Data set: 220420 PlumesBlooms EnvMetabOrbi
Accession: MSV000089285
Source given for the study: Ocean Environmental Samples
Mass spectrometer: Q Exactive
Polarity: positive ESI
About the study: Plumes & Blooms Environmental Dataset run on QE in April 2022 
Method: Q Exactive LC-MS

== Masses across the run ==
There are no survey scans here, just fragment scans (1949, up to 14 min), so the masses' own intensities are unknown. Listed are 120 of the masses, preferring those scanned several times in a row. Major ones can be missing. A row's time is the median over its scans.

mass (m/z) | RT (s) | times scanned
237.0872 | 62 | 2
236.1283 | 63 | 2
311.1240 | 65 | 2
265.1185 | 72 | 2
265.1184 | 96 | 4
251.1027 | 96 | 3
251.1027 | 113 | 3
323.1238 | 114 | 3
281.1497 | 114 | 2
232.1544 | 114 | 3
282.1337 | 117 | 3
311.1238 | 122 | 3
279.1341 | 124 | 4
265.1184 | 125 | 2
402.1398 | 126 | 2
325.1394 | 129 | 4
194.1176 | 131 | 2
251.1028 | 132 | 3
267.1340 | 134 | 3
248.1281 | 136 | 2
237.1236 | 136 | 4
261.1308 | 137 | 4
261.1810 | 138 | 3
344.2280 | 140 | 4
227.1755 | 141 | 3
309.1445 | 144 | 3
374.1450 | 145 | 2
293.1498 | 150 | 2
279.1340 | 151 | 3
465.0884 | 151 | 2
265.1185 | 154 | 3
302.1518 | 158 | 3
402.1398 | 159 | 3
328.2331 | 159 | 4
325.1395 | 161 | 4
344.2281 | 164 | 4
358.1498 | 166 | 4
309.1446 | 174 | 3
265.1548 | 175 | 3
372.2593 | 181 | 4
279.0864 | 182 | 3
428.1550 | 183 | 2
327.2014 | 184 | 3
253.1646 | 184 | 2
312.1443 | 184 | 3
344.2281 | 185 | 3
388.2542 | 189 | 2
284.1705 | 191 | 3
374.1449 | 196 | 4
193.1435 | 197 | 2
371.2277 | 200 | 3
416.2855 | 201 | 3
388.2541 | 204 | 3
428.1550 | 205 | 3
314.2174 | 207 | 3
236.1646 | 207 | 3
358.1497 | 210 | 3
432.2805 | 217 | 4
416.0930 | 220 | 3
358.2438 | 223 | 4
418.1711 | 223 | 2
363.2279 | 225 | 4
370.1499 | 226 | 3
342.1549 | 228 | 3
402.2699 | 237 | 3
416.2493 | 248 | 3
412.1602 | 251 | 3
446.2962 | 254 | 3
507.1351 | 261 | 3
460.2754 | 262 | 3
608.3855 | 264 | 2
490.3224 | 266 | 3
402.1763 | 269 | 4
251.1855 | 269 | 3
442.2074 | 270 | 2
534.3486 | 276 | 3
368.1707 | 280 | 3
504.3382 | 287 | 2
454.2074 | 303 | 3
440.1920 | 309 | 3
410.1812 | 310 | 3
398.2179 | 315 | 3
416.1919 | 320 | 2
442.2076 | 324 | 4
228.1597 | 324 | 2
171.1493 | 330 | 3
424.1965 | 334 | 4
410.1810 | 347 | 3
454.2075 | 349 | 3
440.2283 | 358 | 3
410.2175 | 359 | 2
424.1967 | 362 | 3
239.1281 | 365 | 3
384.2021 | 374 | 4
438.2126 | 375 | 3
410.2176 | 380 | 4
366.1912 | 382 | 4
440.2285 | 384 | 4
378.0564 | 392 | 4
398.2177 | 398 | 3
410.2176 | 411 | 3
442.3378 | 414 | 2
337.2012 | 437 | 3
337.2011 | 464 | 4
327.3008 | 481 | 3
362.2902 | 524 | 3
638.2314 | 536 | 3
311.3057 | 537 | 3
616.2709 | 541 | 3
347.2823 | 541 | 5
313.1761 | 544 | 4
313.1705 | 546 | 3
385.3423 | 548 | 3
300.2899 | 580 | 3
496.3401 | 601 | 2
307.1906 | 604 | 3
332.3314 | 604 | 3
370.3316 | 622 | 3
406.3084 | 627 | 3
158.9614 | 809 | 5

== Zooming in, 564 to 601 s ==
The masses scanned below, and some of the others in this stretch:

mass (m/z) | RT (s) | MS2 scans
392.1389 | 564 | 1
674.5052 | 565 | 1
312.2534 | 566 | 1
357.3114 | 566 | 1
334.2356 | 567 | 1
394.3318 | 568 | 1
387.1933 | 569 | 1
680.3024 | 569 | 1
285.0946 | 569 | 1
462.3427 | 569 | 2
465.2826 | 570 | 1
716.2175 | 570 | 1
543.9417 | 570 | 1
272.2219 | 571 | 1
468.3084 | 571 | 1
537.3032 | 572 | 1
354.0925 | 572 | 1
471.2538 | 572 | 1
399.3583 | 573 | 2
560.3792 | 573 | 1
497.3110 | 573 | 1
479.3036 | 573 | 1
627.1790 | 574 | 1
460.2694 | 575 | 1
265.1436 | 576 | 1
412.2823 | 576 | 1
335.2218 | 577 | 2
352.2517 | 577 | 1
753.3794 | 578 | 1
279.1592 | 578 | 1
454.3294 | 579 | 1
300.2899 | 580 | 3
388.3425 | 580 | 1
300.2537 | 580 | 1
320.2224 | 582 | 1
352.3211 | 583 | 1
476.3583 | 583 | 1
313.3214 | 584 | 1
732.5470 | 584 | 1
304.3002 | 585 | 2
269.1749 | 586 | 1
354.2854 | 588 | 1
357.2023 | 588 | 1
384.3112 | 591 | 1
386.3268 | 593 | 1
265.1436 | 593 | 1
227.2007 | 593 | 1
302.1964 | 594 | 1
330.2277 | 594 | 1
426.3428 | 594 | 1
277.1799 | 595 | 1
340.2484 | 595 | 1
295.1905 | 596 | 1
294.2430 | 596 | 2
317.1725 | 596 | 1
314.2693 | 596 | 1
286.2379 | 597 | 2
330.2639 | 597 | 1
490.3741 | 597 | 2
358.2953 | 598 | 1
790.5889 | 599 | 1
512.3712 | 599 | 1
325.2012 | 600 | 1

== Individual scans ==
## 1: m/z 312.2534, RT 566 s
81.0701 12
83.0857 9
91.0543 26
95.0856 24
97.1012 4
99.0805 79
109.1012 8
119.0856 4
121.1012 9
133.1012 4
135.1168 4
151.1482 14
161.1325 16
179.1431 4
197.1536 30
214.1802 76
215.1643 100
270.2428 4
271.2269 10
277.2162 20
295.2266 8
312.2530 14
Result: The ion is C18H34NO3+. Estimated probability 0.99.
Peaks:
- 81.0701 C6H9+
- 83.0857 C6H11+
- 91.0543 C7H7+
- 95.0856 C7H11+
- 99.0805 C6H11O+
- 109.1012 C8H13+
- 121.1012 C9H13+
- 133.1012 C10H13+
- 151.1482 C11H19+
- 161.1325 C12H17+
- 197.1536 C12H21O2+
- 214.1802 C12H24NO2+ loss of C6H10O
- 215.1643 C12H23O3+ loss of C6H11N
- 270.2428 C16H32NO2+ loss of C2H2O
- 271.2269 C16H31O3+ loss of C2H3N
- 277.2162 C18H29O2+ loss of H2O + NH3
- 295.2266 C18H31O3+ loss of NH3
- 312.2530 precursor

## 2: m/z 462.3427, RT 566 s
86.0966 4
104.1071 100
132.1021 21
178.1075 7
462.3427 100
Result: The ion is C24H48NO7+. Estimated probability 0.90.
Peaks:
- 86.0966 C5H12N+
- 104.1071 C5H14NO+
- 132.1021 C6H14NO2+
- 178.1075 C7H16NO4+
- 462.3427 precursor

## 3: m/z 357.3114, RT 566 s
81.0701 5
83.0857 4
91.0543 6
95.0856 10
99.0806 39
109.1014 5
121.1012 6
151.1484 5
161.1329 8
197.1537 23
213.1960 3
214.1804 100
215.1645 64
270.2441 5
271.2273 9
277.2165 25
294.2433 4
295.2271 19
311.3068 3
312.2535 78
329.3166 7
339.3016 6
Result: The ion is C20H41N2O3+. Estimated probability 0.98.
Peaks:
- 81.0701 C6H9+
- 83.0857 C6H11+
- 91.0543 C7H7+
- 95.0856 C7H11+
- 99.0806 C6H11O+
- 109.1014 C8H13+
- 121.1012 C9H13+
- 151.1484 C11H19+
- 161.1329 C12H17+
- 197.1537 C12H21O2+
- 214.1804 C12H24NO2+
- 215.1645 C12H23O3+
- 271.2273 C16H31O3+ loss of C4H10N2
- 312.2535 C18H34NO3+ loss of C2H7N
- 329.3166 C19H41N2O2+ loss of CO
- 339.3016 C20H39N2O2+ loss of H2O

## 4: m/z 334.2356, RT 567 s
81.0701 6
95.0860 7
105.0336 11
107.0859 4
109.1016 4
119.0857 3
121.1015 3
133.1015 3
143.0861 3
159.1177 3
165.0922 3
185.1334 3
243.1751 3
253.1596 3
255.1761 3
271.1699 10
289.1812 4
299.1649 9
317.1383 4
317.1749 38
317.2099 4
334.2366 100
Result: The ion is C18H33NNaO3+. This ion alone may not settle the call.

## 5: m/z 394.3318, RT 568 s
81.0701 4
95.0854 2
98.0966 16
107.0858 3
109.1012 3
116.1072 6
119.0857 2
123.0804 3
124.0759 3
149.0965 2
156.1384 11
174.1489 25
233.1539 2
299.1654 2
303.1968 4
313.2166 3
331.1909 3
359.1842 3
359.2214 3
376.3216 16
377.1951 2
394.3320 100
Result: Ion C24H44NO3+, likely [M+H]+ of C24H43NO3; structure open. Estimated probability 0.85.
Peaks:
- 81.0701 C6H9+
- 95.0854 C7H11+
- 98.0966 C6H12N+
- 107.0858 C8H11+
- 109.1012 C8H13+
- 116.1072 C6H14NO+
- 119.0857 C9H11+
- 123.0804 C8H11O+
- 124.0759 C7H10NO+
- 149.0965 C10H13O+
- 156.1384 C9H18NO+
- 174.1489 C9H20NO2+
- 376.3216 C24H42NO2+ loss of H2O
- 394.3320 precursor

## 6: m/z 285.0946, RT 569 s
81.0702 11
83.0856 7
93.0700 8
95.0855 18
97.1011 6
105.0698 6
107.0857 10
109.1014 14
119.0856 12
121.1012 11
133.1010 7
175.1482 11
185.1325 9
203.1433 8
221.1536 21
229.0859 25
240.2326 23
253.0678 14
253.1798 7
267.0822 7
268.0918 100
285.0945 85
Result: Precursor loses CH4O to 253.0678. Candidate ion formulas, none certain: C17H17O2S+, score 0.79; C11H18NaO7+, score 0.17. If right, neutral C17H16O2S, [M+H]+. Under C17H17O2S+: fragments: 253.0678 C16H13OS+, 185.1325 C14H17+, 133.1010 C10H13+, 121.1012 C9H13+, 119.0856 C9H11+, 107.0857 C8H11+, 105.0698 C8H9+, 95.0855 C7H11+, 93.0700 C7H9+, 83.0856 C6H11+, 81.0702 C6H9+. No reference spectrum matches.

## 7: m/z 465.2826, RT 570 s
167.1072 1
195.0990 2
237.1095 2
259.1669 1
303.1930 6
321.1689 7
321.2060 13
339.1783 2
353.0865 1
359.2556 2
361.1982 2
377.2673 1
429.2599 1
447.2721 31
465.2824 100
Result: Ion C24H42NaO7+, likely [M+Na]+ of C24H42O7; structure open. Estimated probability 0.98.
Peaks:
- 167.1072 C10H15O2+
- 195.0990 C9H16NaO3+
- 237.1095 C11H18NaO4+
- 303.1930 C17H28NaO3+
- 321.2060 C19H29O4+
- 339.1783 C16H28NaO6+
- 359.2556 C21H36NaO3+
- 361.1982 C19H30NaO5+
- 447.2721 C24H40NaO6+ loss of H2O
- 465.2824 precursor

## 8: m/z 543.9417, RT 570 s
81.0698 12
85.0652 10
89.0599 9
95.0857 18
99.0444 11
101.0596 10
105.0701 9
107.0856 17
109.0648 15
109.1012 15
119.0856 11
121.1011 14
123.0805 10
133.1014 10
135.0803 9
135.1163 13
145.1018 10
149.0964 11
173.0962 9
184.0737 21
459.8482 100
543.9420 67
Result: Fragments with one fitting formula: 149.0964 C10H13O+, 145.1018 C11H13+, 135.0803 C9H11O+, 133.1014 C10H13+, 123.0805 C8H11O+, 121.1011 C9H13+, 119.0856 C9H11+, 109.1012 C8H13+, 109.0648 C7H9O+, 107.0856 C8H11+, 105.0701 C8H9+, 101.0596 C5H9O2+, 99.0444 C5H7O2+, 95.0857 C7H11+, 89.0599 C4H9O2+, 85.0652 C5H9O+, 81.0698 C6H9+. No formula scored well. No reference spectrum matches.

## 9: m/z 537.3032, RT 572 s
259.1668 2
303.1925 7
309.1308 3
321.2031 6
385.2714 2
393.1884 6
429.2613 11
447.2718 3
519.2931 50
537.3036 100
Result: Ion C27H46NaO9+, likely [M+Na]+ of C27H46O9; structure open. Estimated probability 0.99.
Peaks:
- 303.1925 C17H28NaO3+
- 309.1308 C14H22NaO6+
- 321.2031 C17H30NaO4+
- 385.2714 C23H38NaO3+
- 393.1884 C19H30NaO7+
- 429.2613 C24H38NaO5+
- 447.2718 C24H40NaO6+ loss of C3H6O3
- 519.2931 C27H44NaO8+ loss of H2O
- 537.3036 precursor

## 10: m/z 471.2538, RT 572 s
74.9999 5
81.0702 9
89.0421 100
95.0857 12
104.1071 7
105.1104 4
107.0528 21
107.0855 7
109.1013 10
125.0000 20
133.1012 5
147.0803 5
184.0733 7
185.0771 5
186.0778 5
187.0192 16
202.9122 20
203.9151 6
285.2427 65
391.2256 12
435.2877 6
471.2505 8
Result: Ion formula probably C21H44O7PS+. Estimated probability 0.54.
Peaks:
- 81.0702 C6H9+
- 89.0421 C4H9S+
- 95.0857 C7H11+
- 107.0528 C4H11OS+
- 107.0855 C8H11+
- 109.1013 C8H13+
- 125.0000 C2H6O4P+
- 133.1012 C10H13+
- 147.0803 C10H11O+
- 187.0192 C4H12O4PS+
- 285.2427 C17H33O3+
- 391.2256 C19H36O6P+
- 471.2505 precursor

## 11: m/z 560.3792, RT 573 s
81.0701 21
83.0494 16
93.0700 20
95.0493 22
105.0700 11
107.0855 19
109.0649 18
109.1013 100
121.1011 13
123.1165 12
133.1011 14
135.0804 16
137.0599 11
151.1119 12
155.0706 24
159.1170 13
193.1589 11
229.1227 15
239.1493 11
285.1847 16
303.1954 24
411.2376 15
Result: Candidate ion formulas, none certain: C29H54NO9+, score 0.79. Under C29H54NO9+: assigned ions: 303.1954 C19H27O3+, 285.1847 C19H25O2+, 239.1493 C10H23O6+, 229.1227 C15H17O2+, 193.1589 C13H21O+, 159.1170 C12H15+, 155.0706 C8H11O3+, 151.1119 C10H15O+, 137.0599 C8H9O2+, 135.0804 C9H11O+, 133.1011 C10H13+, 123.1165 C9H15+, 121.1011 C9H13+, 109.1013 C8H13+, 109.0649 C7H9O+, 107.0855 C8H11+, 105.0700 C8H9+, 95.0493 C6H7O+, 93.0700 C7H9+, 83.0494 C5H7O+, 81.0701 C6H9+. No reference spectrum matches.

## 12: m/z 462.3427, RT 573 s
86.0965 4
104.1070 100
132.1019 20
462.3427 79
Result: [M+H]+ of C24H47NO7; a weak lead is LDGCC 14:0, CCCCCCCCCCCCCC(=O)OCC(O)COC(OCC[N+](C)(C)C)C(=O)[O-] or something close to it. Estimated probability 0.63.
Peaks:
- 104.1070 C5H14NO+
- 132.1019 C6H14NO2+
- 462.3427 precursor

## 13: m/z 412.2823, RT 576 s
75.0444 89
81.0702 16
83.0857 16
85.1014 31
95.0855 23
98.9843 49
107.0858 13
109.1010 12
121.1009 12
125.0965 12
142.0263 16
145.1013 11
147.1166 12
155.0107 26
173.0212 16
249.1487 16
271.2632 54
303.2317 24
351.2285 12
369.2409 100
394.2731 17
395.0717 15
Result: A weak lead: LPE O-14:0, C19H42NO6P, [M+H]+. Estimated probability 0.52.
Peaks:
- 75.0444 C3H7O2+
- 81.0702 C6H9+
- 83.0857 C6H11+
- 85.1014 C6H13+
- 95.0855 C7H11+
- 98.9843 H4O4P+
- 107.0858 C8H11+
- 109.1010 C8H13+
- 121.1009 C9H13+
- 125.0965 C8H13O+
- 142.0263 C2H9NO4P+
- 145.1013 C11H13+
- 147.1166 C11H15+
- 155.0107 C3H8O5P+
- 173.0212 C3H10O6P+
- 271.2632 C17H35O2+
- 369.2409 C17H38O6P+ loss of C2H5N
- 394.2731 C19H41NO5P+ loss of H2O

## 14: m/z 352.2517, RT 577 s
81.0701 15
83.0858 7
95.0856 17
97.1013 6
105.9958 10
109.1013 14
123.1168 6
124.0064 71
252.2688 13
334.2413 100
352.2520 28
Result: Ion C17H38NO4S+, likely [M+H]+ of C17H37NO4S; structure open. Estimated probability 0.99. Likely class: Organic sulfonic acids and derivatives.
Peaks:
- 81.0701 C6H9+
- 83.0858 C6H11+
- 95.0856 C7H11+
- 97.1013 C7H13+
- 105.9958 C2H4NO2S+
- 109.1013 C8H13+
- 123.1168 C9H15+
- 124.0064 C2H6NO3S+
- 252.2688 C17H34N+
- 334.2413 C17H36NO3S+ loss of H2O
- 352.2520 precursor

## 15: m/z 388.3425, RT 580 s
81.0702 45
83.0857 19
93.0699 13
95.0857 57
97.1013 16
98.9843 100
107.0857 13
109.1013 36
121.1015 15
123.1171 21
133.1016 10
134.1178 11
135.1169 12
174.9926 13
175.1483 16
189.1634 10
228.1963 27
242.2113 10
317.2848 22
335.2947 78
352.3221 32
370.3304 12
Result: The ion is C22H46NO4+. Estimated probability 0.99. Likely class: Fatty Acyls.
Peaks:
- 81.0702 C6H9+
- 83.0857 C6H11+
- 93.0699 C7H9+
- 95.0857 C7H11+
- 97.1013 C7H13+
- 107.0857 C8H11+
- 109.1013 C8H13+
- 121.1015 C9H13+
- 123.1171 C9H15+
- 133.1016 C10H13+
- 134.1178 C6H16NO2+
- 135.1169 C10H15+
- 175.1483 C13H19+
- 189.1634 C14H21+
- 228.1963 C13H26NO2+
- 242.2113 C14H28NO2+
- 317.2848 C22H37O+
- 335.2947 C22H39O2+ loss of 2 H2O + NH3
- 352.3221 C22H42NO2+ loss of 2 H2O

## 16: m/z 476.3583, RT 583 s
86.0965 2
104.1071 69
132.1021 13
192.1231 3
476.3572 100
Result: Ion formula probably C25H50NO7+. Estimated probability 0.70.
Peaks:
- 104.1071 C5H14NO+
- 132.1021 C6H14NO2+
- 476.3572 precursor
Structure candidates for C25H49NO7 [M+H]+, most likely first:
- CCCCCCCCCCCCCCC(=O)OCC(O)COC(OCC[N+](C)(C)C)C(=O)[O-]: 0.27
- other: 0.73

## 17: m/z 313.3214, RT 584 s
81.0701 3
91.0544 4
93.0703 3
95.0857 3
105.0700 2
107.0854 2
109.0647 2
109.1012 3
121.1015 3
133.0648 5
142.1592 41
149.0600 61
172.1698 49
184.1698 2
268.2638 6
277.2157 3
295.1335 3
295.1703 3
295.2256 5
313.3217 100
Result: Ion C19H41N2O+, likely [M+H]+ of C19H40N2O; structure open. Estimated probability 0.88. Likely class: Carboxylic acids and derivatives.
Peaks:
- 81.0701 C6H9+
- 91.0544 C7H7+
- 93.0703 C7H9+
- 95.0857 C7H11+
- 109.1012 C8H13+
- 121.1015 C9H13+
- 142.1592 C9H20N+
- 172.1698 C10H22NO+
- 268.2638 C17H34NO+ loss of C2H7N
- 313.3217 precursor

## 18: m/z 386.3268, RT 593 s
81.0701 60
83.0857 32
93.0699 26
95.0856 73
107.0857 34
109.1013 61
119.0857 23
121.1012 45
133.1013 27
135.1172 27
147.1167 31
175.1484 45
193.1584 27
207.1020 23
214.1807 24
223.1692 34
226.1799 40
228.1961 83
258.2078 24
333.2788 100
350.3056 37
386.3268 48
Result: Ion formula probably C22H44NO4+. Estimated probability 0.75.
Peaks:
- 81.0701 C6H9+
- 83.0857 C6H11+
- 93.0699 C7H9+
- 95.0856 C7H11+
- 107.0857 C8H11+
- 109.1013 C8H13+
- 119.0857 C9H11+
- 121.1012 C9H13+
- 133.1013 C10H13+
- 135.1172 C10H15+
- 147.1167 C11H15+
- 175.1484 C13H19+
- 193.1584 C13H21O+
- 214.1807 C12H24NO2+
- 226.1799 C13H24NO2+
- 228.1961 C13H26NO2+
- 333.2788 C22H37O2+ loss of 2 H2O + NH3
- 350.3056 C22H40NO2+ loss of 2 H2O
- 386.3268 precursor

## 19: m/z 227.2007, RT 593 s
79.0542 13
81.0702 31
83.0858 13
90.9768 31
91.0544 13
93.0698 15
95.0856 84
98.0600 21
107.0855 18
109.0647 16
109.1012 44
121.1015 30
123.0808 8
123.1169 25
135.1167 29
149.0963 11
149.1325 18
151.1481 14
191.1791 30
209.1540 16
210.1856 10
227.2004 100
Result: The ion is C14H27O2+. Estimated probability 1.00.
Peaks:
- 79.0542 C6H7+
- 81.0702 C6H9+
- 83.0858 C6H11+
- 91.0544 C7H7+
- 93.0698 C7H9+
- 95.0856 C7H11+
- 107.0855 C8H11+
- 109.0647 C7H9O+
- 109.1012 C8H13+
- 121.1015 C9H13+
- 123.0808 C8H11O+
- 123.1169 C9H15+
- 149.1325 C11H17+
- 151.1481 C11H19+ loss of C3H8O2
- 191.1791 C14H23+ loss of 2 H2O
- 227.2004 precursor

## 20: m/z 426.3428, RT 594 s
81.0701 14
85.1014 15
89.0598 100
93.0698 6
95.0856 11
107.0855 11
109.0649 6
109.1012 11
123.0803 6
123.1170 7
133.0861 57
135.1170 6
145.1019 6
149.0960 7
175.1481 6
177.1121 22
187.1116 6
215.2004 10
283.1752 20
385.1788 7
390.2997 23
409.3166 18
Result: Ion C21H48NO7+, likely [M+NH4]+ of C21H44O7; structure open. Estimated probability 0.96. Likely class: Organooxygen compounds.
Peaks:
- 81.0701 C6H9+
- 85.1014 C6H13+
- 89.0598 C4H9O2+
- 93.0698 C7H9+
- 95.0856 C7H11+
- 107.0855 C8H11+
- 109.0649 C7H9O+
- 109.1012 C8H13+
- 123.0803 C8H11O+
- 123.1170 C9H15+
- 133.0861 C6H13O3+
- 135.1170 C10H15+
- 145.1019 C11H13+
- 149.0960 C10H13O+
- 175.1481 C13H19+
- 177.1121 C8H17O4+
- 187.1116 C13H15O+
- 215.2004 C13H27O2+
- 283.1752 C12H27O7+
- 409.3166 C21H45O7+ loss of NH3
Structure candidates for C21H44O7 [M+NH4]+, most likely first:
- CCCCCCCCCOCCOCCOCCOCCOCCOCCO: 0.49
- other: 0.51

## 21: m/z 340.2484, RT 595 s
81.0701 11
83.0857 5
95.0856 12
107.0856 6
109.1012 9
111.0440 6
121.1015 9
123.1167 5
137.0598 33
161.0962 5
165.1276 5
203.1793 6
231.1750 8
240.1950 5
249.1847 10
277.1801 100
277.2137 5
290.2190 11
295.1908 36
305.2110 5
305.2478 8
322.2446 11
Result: The ion is C19H34NO4+. Estimated probability 1.00.
Peaks:
- 81.0701 C6H9+
- 83.0857 C6H11+
- 95.0856 C7H11+
- 107.0856 C8H11+
- 109.1012 C8H13+
- 111.0440 C6H7O2+
- 121.1015 C9H13+
- 123.1167 C9H15+
- 137.0598 C8H9O2+
- 161.0962 C11H13O+
- 165.1276 C11H17O+
- 203.1793 C15H23+
- 231.1750 C16H23O+
- 249.1847 C16H25O2+ loss of C3H9NO2
- 277.1801 C17H25O3+
- 295.1908 C17H27O4+ loss of C2H7N
- 305.2110 C19H29O3+ loss of H2O + NH3

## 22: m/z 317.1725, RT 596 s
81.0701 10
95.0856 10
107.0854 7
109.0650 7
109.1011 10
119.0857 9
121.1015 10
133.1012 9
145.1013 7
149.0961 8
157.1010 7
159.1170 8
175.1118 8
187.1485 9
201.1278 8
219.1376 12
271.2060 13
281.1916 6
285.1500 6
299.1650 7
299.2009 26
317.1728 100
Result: Fragments with one fitting formula: 159.1170 C12H15+, 149.0961 C10H13O+, 145.1013 C11H13+, 133.1012 C10H13+, 121.1015 C9H13+, 119.0857 C9H11+, 109.1011 C8H13+, 109.0650 C7H9O+, 107.0854 C8H11+, 95.0856 C7H11+, 81.0701 C6H9+. No formula scored well. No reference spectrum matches.

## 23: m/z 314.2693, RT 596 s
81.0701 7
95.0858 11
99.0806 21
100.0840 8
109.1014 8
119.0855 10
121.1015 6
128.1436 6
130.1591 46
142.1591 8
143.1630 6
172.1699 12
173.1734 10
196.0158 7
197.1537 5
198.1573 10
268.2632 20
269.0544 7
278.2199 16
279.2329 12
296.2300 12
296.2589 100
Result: The ion is C18H36NO3+. Estimated probability 0.99.
Peaks:
- 81.0701 C6H9+
- 95.0858 C7H11+
- 99.0806 C6H11O+
- 109.1014 C8H13+
- 119.0855 C9H11+
- 121.1015 C9H13+
- 128.1436 C8H18N+
- 130.1591 C8H20N+
- 142.1591 C9H20N+
- 172.1699 C10H22NO+
- 197.1537 C12H21O2+
- 268.2632 C17H34NO+ loss of CH2O2
- 279.2329 C18H31O2+ loss of H2O + NH3
- 296.2589 C18H34NO2+ loss of H2O

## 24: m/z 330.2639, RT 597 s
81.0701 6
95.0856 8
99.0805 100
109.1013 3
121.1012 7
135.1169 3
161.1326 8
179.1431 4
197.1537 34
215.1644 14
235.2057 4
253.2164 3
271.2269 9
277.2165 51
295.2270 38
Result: The ion is C18H36NO4+. Estimated probability 1.00.
Peaks:
- 81.0701 C6H9+
- 95.0856 C7H11+
- 99.0805 C6H11O+
- 121.1012 C9H13+
- 161.1326 C12H17+
- 179.1431 C12H19O+
- 197.1537 C12H21O2+
- 215.1644 C12H23O3+
- 271.2269 C16H31O3+ loss of C2H5NO
- 277.2165 C18H29O2+ loss of 2 H2O + NH3
- 295.2270 C18H31O3+ loss of H2O + NH3

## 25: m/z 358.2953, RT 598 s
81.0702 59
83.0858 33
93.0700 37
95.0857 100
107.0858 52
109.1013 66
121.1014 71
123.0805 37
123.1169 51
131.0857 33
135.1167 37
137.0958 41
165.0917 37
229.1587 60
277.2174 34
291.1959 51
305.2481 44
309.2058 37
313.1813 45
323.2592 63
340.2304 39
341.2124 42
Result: Ion C20H40NO4+, likely [M+NH4]+ of C20H36O4; structure open. Estimated probability 0.91.
Peaks:
- 81.0702 C6H9+
- 83.0858 C6H11+
- 93.0700 C7H9+
- 95.0857 C7H11+
- 107.0858 C8H11+
- 109.1013 C8H13+
- 121.1014 C9H13+
- 123.0805 C8H11O+
- 123.1169 C9H15+
- 131.0857 C10H11+
- 135.1167 C10H15+
- 137.0958 C9H13O+
- 165.0917 C10H13O2+
- 277.2174 C18H29O2+
- 305.2481 C20H33O2+ loss of 2 H2O + NH3
- 323.2592 C20H35O3+ loss of H2O + NH3

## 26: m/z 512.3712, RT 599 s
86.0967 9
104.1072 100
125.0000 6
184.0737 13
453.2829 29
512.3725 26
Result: Ion C25H55NO7P+, likely [M+H]+ of C25H54NO7P; structure open. Estimated probability 0.92.
Peaks:
- 86.0967 C5H12N+
- 104.1072 C5H14NO+
- 125.0000 C2H6O4P+
- 184.0737 C5H15NO4P+
- 512.3725 precursor
Structure candidates for C25H54NO7P [M+H]+, most likely first:
- 1-O-(2-methoxyhexadecyl)-glycerol-3-phosphocholine, CCCCCCCCCCCCCCC(COCC(O)COP(=O)([O-])OCC[N+](C)(C)C)OC: 0.24
- other: 0.76

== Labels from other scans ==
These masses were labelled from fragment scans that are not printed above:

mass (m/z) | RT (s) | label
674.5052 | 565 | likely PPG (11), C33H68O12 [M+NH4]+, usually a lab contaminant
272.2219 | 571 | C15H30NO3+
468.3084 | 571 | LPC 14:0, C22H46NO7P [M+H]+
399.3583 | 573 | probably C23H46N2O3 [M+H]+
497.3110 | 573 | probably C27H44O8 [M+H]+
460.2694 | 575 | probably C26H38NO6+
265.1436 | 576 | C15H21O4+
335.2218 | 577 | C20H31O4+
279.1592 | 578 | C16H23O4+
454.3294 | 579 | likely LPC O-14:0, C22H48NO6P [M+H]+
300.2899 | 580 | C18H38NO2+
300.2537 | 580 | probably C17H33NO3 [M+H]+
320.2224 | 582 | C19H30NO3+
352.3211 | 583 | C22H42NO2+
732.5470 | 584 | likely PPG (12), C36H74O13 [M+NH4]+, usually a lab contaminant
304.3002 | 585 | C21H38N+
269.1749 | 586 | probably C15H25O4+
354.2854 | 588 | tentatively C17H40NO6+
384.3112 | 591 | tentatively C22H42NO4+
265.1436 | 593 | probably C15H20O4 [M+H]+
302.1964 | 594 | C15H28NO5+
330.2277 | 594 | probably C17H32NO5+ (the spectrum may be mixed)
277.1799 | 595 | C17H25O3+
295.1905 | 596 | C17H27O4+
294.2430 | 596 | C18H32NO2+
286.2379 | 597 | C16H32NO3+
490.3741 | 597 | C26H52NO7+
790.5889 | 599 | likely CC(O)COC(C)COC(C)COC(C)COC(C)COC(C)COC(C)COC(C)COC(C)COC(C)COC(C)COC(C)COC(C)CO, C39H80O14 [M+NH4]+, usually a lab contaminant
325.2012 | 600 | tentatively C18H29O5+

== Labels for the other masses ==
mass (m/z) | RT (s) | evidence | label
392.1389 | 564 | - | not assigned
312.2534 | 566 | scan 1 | C18H34NO3+, in a PEG-type series, so probably a contaminant
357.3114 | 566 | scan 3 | C20H41N2O3+
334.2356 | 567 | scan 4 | probably C18H33NNaO3+
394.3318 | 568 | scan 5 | probably C24H43NO3 [M+H]+
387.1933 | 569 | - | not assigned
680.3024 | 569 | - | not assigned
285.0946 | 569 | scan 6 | not assigned
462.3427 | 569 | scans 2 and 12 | tentatively LDGCC 14:0 or an isomer, C24H47NO7 [M+H]+
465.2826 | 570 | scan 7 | probably C24H42O7 [M+Na]+
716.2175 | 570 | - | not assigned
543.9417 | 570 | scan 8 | not assigned
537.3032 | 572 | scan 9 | probably C27H46O9 [M+Na]+
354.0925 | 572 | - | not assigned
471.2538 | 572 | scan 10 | tentatively C21H44O7PS+
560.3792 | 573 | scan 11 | not assigned
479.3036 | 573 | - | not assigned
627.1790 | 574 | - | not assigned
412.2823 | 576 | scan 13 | tentatively LPE O-14:0, C19H42NO6P [M+H]+
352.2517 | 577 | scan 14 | probably C17H37NO4S [M+H]+
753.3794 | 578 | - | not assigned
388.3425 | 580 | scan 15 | C22H46NO4+
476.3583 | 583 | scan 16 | tentatively C25H50NO7+
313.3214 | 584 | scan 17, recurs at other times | probably C19H40N2O [M+H]+ (perhaps background, or a peak's tail)
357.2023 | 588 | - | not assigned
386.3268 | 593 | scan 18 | tentatively C22H44NO4+
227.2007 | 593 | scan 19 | C14H27O2+
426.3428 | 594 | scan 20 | probably C21H44O7 [M+NH4]+
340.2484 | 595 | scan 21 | C19H34NO4+
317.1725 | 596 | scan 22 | not assigned
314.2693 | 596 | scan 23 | C18H36NO3+
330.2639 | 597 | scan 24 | C18H36NO4+
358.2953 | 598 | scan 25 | probably C20H36O4 [M+NH4]+
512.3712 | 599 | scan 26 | probably C25H54NO7P [M+H]+